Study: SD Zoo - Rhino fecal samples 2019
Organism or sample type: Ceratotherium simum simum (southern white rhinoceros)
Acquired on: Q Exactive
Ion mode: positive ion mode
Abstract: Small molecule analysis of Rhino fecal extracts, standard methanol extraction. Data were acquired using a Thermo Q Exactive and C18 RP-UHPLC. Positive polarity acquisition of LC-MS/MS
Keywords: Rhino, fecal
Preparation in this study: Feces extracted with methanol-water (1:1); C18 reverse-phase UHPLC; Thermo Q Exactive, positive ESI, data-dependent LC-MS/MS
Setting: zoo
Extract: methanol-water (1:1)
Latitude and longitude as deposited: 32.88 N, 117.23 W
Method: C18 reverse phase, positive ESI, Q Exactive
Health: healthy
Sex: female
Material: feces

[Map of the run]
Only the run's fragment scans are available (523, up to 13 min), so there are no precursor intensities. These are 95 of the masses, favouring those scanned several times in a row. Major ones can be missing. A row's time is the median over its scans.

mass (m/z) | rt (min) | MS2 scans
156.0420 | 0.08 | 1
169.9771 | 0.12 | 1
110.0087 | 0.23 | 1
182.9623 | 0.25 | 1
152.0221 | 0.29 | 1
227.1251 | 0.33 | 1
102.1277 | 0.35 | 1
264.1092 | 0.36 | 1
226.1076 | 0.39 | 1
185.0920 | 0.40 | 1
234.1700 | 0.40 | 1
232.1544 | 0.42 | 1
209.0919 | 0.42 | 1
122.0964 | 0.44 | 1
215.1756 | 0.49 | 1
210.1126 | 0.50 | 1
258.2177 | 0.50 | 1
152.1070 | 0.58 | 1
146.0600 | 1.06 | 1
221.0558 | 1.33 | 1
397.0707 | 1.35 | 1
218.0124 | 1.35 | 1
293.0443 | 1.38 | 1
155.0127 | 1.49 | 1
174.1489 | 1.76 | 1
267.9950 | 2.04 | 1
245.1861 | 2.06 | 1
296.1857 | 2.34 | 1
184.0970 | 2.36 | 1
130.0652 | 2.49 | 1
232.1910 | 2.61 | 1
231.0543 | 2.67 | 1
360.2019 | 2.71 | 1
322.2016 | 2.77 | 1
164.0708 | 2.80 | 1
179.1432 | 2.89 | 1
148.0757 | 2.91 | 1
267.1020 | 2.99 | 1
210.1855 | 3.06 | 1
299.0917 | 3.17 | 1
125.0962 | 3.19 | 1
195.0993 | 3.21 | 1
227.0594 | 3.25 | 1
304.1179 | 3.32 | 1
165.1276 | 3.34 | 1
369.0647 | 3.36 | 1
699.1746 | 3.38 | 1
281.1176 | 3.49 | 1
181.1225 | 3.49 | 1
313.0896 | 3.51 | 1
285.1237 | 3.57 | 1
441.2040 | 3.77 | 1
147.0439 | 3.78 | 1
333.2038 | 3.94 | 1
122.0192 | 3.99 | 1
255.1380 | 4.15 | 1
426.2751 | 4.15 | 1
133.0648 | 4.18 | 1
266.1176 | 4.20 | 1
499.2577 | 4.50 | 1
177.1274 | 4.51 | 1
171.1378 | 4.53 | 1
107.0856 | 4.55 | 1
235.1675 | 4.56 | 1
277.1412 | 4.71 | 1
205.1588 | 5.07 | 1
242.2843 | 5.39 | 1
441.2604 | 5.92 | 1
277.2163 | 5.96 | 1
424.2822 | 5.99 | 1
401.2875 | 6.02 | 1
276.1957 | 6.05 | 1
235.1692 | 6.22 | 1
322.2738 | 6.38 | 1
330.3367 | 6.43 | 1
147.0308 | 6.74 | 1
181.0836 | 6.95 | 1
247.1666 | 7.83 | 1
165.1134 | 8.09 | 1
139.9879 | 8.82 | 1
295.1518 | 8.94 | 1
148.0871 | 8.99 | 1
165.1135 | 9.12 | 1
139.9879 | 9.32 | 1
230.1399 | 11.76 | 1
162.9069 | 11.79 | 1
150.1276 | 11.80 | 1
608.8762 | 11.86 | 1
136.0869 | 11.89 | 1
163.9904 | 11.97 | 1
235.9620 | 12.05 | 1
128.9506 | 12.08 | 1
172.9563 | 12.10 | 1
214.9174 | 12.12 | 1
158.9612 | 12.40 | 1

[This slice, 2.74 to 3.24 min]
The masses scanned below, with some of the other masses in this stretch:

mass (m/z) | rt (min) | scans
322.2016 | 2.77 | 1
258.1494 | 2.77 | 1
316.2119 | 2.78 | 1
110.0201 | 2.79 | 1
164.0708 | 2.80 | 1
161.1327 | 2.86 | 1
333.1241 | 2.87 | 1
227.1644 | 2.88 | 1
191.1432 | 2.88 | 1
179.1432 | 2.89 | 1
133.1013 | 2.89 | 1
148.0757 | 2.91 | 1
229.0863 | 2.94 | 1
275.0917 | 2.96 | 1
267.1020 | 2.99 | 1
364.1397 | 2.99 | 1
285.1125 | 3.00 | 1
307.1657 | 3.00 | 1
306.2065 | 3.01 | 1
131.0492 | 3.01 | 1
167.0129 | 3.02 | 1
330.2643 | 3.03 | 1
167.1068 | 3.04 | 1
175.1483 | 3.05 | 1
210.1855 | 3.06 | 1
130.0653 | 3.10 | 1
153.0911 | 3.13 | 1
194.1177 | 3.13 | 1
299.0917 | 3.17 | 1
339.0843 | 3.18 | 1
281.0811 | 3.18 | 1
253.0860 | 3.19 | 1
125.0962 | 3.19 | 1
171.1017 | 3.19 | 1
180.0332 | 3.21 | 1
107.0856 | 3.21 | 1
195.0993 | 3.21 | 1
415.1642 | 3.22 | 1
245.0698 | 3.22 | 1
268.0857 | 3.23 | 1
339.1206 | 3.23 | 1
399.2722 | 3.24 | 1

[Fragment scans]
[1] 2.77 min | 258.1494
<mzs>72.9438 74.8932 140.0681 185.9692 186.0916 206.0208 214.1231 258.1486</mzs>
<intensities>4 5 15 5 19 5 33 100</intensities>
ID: Tentative composition C16H20NO2+. This scan alone may not settle the call.
Peaks:
- 258.1486 precursor
- 214.1231 C14H16NO+ loss of C2H4O
- 186.0916 C12H12NO+ loss of C4H8O

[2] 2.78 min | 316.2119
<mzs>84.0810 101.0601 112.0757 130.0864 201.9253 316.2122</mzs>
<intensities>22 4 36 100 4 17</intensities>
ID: Likely formula C16H29NO5 ([M+H]+, ion C16H30NO5+).
Peaks:
- 316.2122 precursor
- 130.0864 C6H12NO2+
- 112.0757 C6H10NO+
- 101.0601 C5H9O2+
- 84.0810 C5H10N+

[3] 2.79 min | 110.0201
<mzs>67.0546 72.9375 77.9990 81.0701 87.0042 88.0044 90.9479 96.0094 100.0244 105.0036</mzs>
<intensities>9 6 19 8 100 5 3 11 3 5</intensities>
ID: Likely inorganic or metal-containing ion. This scan alone may not settle the call.

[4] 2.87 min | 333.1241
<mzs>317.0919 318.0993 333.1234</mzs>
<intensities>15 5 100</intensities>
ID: The ion is C20H17N2O3+. This scan alone may not settle the call.
Peaks:
- 333.1234 precursor
- 318.0993 C19H14N2O3+•
- 317.0919 C19H13N2O3+ loss of CH4
Possible structures for C20H16N2O3 [M+H]+ (probability):
- 2-[6-(3,4-dimethoxyphenyl)-2-pyridinyl]-1,3-benzoxazole, COc1ccc(-c2cccc(-c3nc4ccccc4o3)n2)cc1OC (0.10)
- 2-[2-(3,4-dimethoxyphenyl)-3-pyridinyl]-1,3-benzoxazole, COc1ccc(-c2ncccc2-c2nc3ccccc3o2)cc1OC (0.06)
- CN(C)c1ccc2cc(-c3ccc(N4C(=O)C=CC4=O)cc3)oc2c1 (0.05)
- COc1ccc(-n2cc3c(=O)nccc-3c3ccccc32)cc1OC (0.05)
- none of these (0.74)

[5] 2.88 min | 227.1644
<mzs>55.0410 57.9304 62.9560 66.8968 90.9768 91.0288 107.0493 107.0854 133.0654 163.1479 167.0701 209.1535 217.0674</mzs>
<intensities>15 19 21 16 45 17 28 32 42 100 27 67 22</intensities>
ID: Likely formula C13H22O3 ([M+H]+, ion C13H23O3+).
Peaks:
- 209.1535 C13H21O2+ loss of H2O
- 163.1479 C12H19+ loss of CH2O2 + H2O
- 107.0854 C8H11+
- 107.0493 C7H7O+
Possible structures for C13H22O3 [M+H]+ (probability):
- 8-hydroxy-3-methyl-3-propan-2-yl-1-oxaspiro[4.5]decan-2-one, CC(C)C1(C)CC2(CCC(O)CC2)OC1=O (0.10)
- 5-ethyl-3-(2-oxobutyl)-3-propyloxolan-2-one, CCCC1(CC(=O)CC)CC(CC)OC1=O (0.03)
- none of these (0.87)

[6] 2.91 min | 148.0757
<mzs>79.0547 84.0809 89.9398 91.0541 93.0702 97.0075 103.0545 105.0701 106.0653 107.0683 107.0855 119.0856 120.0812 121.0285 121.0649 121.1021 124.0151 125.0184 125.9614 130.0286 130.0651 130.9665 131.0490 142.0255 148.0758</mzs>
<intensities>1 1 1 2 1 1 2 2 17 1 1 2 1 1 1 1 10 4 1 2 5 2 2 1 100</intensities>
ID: The ion is C9H10NO+.
Peaks:
- 148.0758 precursor
- 131.0490 C9H7O+ loss of NH3
- 130.0651 C9H8N+ loss of H2O
- 121.0649 C8H9O+ loss of HCN
- 120.0812 C8H10N+ loss of CO
- 106.0653 C7H8N+ loss of C2H2O
- 105.0701 C8H9+ loss of HNCO
- 103.0545 C8H7+ loss of CH3NO
- 93.0702 C7H9+ loss of C2HNO
- 91.0541 C7H7+ loss of C2H3NO
- 79.0547 C6H7+ loss of C3H3NO
Possible structures for C9H9NO [M+H]+ (probability):
- O=C1CCc2ccccc2N1 (0.13)
- 2,3-dihydro-1H-quinolin-4-one, O=C1CCNc2ccccc21 (0.04)
- Indole-3-carbinol, OCc1c[nH]c2ccccc12 (0.04)
- none of these (0.79)

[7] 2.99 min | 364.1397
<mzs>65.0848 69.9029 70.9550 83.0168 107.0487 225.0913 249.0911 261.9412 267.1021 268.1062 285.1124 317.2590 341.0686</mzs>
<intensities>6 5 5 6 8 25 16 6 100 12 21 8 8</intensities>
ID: Likely formula C18H18O7 ([M+NH4]+, ion C18H22NO7+). This scan alone may not settle the call.
Peaks:
- 285.1124 C17H17O4+ loss of CH5NO3
- 267.1021 C17H15O3+
- 249.0911 C17H13O2+
- 225.0913 C15H13O2+
- 107.0487 C7H7O+
Possible structures for C18H18O7 [M+NH4]+ (probability):
- Inumakilactone B, C=CC1OC(=O)C=C2C3(C)C4OC4C(O)C4(C)C(=O)OC(C43)C3OC213 (0.10)
- Icacenone, O=C1CC2C(CC3OC(=O)C4C3C23COC4(O)C(O)C3)c2occc21 (0.03)
- O=C(O)CCCC1=C(CCCC(=O)O)C(=O)c2c(O)cccc2C1=O (0.03)
- none of these (0.84)

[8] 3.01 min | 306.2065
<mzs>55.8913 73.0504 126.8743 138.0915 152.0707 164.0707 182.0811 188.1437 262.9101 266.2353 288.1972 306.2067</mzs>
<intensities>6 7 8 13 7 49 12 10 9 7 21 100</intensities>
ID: Likely formula C18H27NO3 ([M+H]+, ion C18H28NO3+).
Peaks:
- 306.2067 precursor
- 188.1437 C13H18N+
- 182.0811 C9H12NO3+
- 164.0707 C9H10NO2+
- 152.0707 C8H10NO2+
- 138.0915 C8H12NO+

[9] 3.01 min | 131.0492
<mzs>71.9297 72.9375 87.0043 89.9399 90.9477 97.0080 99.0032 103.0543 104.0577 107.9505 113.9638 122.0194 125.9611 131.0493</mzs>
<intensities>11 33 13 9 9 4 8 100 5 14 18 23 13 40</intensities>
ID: The ion is C9H7O+.

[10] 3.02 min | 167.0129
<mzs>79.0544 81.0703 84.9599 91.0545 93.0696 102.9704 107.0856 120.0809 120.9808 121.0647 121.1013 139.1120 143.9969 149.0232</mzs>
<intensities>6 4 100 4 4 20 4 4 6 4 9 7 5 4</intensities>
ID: Likely calcium adduct ion: CaC5H7N2O2+.

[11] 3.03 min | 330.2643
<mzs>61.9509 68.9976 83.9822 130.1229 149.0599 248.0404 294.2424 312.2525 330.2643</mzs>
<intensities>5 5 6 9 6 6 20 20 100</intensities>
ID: The ion is C18H36NO4+.
Peaks:
- 330.2643 precursor
- 294.2424 C18H32NO2+ loss of 2 H2O
- 149.0599 C9H9O2+
- 130.1229 C7H16NO+
- 68.9976 C3HO2+

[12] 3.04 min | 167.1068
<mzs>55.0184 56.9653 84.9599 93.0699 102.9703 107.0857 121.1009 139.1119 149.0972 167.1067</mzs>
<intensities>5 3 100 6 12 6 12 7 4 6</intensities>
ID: The ion is C10H15O2+. Much of the strong signal is not assigned to this ion.

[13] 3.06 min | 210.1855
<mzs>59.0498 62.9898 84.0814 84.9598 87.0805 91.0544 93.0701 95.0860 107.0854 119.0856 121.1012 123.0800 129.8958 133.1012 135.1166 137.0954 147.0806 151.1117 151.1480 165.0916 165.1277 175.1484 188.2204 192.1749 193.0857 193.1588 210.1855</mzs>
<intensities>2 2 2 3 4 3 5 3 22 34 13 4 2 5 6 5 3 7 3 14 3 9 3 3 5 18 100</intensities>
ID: The ion is C13H24NO+.
Peaks:
- 210.1855 precursor
- 193.1588 C13H21O+ loss of NH3
- 192.1749 C13H22N+ loss of H2O
- 175.1484 C13H19+ loss of H2O + NH3
- 165.1277 C11H17O+ loss of C2H7N
- 151.1480 C11H19+ loss of C2H5NO
- 151.1117 C10H15O+ loss of C3H9N
- 137.0954 C9H13O+ loss of C4H11N
- 135.1166 C10H15+ loss of C3H9NO
- 133.1012 C10H13+
- 123.0800 C8H11O+ loss of C5H13N
- 121.1012 C9H13+ loss of C4H11NO
- 107.0854 C8H11+
- 95.0860 C7H11+
- 93.0701 C7H9+
- 91.0544 C7H7+
- 87.0805 C5H11O+
- 84.0814 C5H10N+
- 59.0498 C3H7O+

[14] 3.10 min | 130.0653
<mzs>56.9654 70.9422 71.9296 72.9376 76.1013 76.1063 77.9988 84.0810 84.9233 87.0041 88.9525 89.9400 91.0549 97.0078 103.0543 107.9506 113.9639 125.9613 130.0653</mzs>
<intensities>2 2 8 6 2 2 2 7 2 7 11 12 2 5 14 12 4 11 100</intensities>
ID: Tentative composition C9H8N+.

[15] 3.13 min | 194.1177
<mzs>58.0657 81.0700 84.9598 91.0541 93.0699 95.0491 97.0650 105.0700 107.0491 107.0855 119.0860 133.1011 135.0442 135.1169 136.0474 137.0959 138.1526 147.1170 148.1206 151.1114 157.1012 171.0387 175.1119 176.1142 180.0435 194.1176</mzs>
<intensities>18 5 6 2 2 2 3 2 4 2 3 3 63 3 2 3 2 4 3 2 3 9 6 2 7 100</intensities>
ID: Likely formula C11H15NO2 ([M+H]+, ion C11H16NO2+).
Peaks:
- 194.1176 precursor
- 137.0959 C9H13O+ loss of C2H3NO
- 135.1169 C10H15+ loss of CHNO2
- 135.0442 C8H7O2+ loss of C3H9N
- 133.1011 C10H13+ loss of CH3NO2
- 119.0860 C9H11+ loss of C2H5NO2
- 107.0491 C7H7O+ loss of C4H9NO
- 97.0650 C6H9O+ loss of C5H7NO
- 81.0700 C6H9+
- 58.0657 C3H8N+

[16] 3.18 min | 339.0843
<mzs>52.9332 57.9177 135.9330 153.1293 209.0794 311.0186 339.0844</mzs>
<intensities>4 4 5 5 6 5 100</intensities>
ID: Tentative composition C17H16NaO6+.

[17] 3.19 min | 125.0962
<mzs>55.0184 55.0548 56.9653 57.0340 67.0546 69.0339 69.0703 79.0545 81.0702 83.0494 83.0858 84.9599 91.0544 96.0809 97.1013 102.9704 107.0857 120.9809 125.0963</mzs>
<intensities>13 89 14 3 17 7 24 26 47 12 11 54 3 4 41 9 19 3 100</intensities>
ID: Likely formula C8H12O ([M+H]+, ion C8H13O+).
Peaks:
- 125.0963 precursor
- 107.0857 C8H11+ loss of H2O
- 97.1013 C7H13+ loss of CO
- 83.0858 C6H11+ loss of C2H2O
- 83.0494 C5H7O+ loss of C3H6
- 81.0702 C6H9+ loss of C2H4O
- 79.0545 C6H7+ loss of C2H6O
- 69.0703 C5H9+ loss of C3H4O
- 69.0339 C4H5O+ loss of C4H8
- 67.0546 C5H7+ loss of C3H6O
- 55.0548 C4H7+ loss of C4H6O
- 55.0184 C3H3O+ loss of C5H10

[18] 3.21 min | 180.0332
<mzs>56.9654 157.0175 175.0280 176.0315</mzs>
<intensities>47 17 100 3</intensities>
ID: Likely calcium adduct ion: CaC7H10NO2+.

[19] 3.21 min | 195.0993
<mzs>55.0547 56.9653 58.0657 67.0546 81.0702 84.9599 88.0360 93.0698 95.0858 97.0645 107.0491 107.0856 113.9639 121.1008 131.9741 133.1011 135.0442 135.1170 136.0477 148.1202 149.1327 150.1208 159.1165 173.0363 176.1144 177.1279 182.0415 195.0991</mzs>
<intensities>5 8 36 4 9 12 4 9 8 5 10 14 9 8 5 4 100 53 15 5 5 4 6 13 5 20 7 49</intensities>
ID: Fragments with one fitting formula: 121.1008 C9H13+, 95.0858 C7H11+, 81.0702 C6H9+, 58.0657 C3H8N+.

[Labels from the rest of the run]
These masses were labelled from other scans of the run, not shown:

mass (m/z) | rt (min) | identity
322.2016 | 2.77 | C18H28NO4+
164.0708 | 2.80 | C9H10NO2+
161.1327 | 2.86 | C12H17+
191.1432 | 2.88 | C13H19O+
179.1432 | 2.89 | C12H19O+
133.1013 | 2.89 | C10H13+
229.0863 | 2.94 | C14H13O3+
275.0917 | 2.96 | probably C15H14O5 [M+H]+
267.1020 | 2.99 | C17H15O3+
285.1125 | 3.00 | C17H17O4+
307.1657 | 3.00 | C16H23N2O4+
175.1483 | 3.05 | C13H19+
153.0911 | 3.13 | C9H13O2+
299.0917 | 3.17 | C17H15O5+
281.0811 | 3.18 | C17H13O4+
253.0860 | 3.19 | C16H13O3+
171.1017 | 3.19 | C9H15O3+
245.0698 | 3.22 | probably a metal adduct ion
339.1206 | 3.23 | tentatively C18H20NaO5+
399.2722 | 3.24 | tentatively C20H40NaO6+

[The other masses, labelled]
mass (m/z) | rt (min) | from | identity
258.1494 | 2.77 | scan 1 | tentatively C16H20NO2+
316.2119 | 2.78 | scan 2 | probably C16H29NO5 [M+H]+
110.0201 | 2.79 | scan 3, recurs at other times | probably an inorganic or metal-containing ion (perhaps background, or a peak's tail)
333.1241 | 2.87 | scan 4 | probably C20H17N2O3+
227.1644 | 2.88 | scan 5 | probably C13H22O3 [M+H]+
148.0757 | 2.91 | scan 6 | C9H10NO+
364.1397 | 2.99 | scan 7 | probably C18H18O7 [M+NH4]+
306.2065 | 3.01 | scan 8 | probably C18H27NO3 [M+H]+
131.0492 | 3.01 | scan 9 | probably C9H7O+
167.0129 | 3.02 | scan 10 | probably a calcium adduct ion
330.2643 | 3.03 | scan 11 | C18H36NO4+
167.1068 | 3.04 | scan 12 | probably C10H15O2+ (the spectrum may be mixed)
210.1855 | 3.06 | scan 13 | C13H24NO+
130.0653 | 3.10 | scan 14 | tentatively C9H8N+
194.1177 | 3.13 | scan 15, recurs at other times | probably C11H15NO2 [M+H]+ (perhaps background, or a peak's tail)
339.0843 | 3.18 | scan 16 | tentatively C17H16NaO6+
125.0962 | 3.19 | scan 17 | probably C8H12O [M+H]+
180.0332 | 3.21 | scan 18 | probably a calcium adduct ion
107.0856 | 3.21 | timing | probably [M+H-H2O]+ of the molecule that gives 125.0962 (C8H12O)
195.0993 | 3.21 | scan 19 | no label
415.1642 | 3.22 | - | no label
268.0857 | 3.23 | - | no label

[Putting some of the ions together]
- At 3.19 min, 2 masses probably come from one molecule, C8H12O: 125.0962 [M+H]+ and 107.0856 [M+H-H2O]+.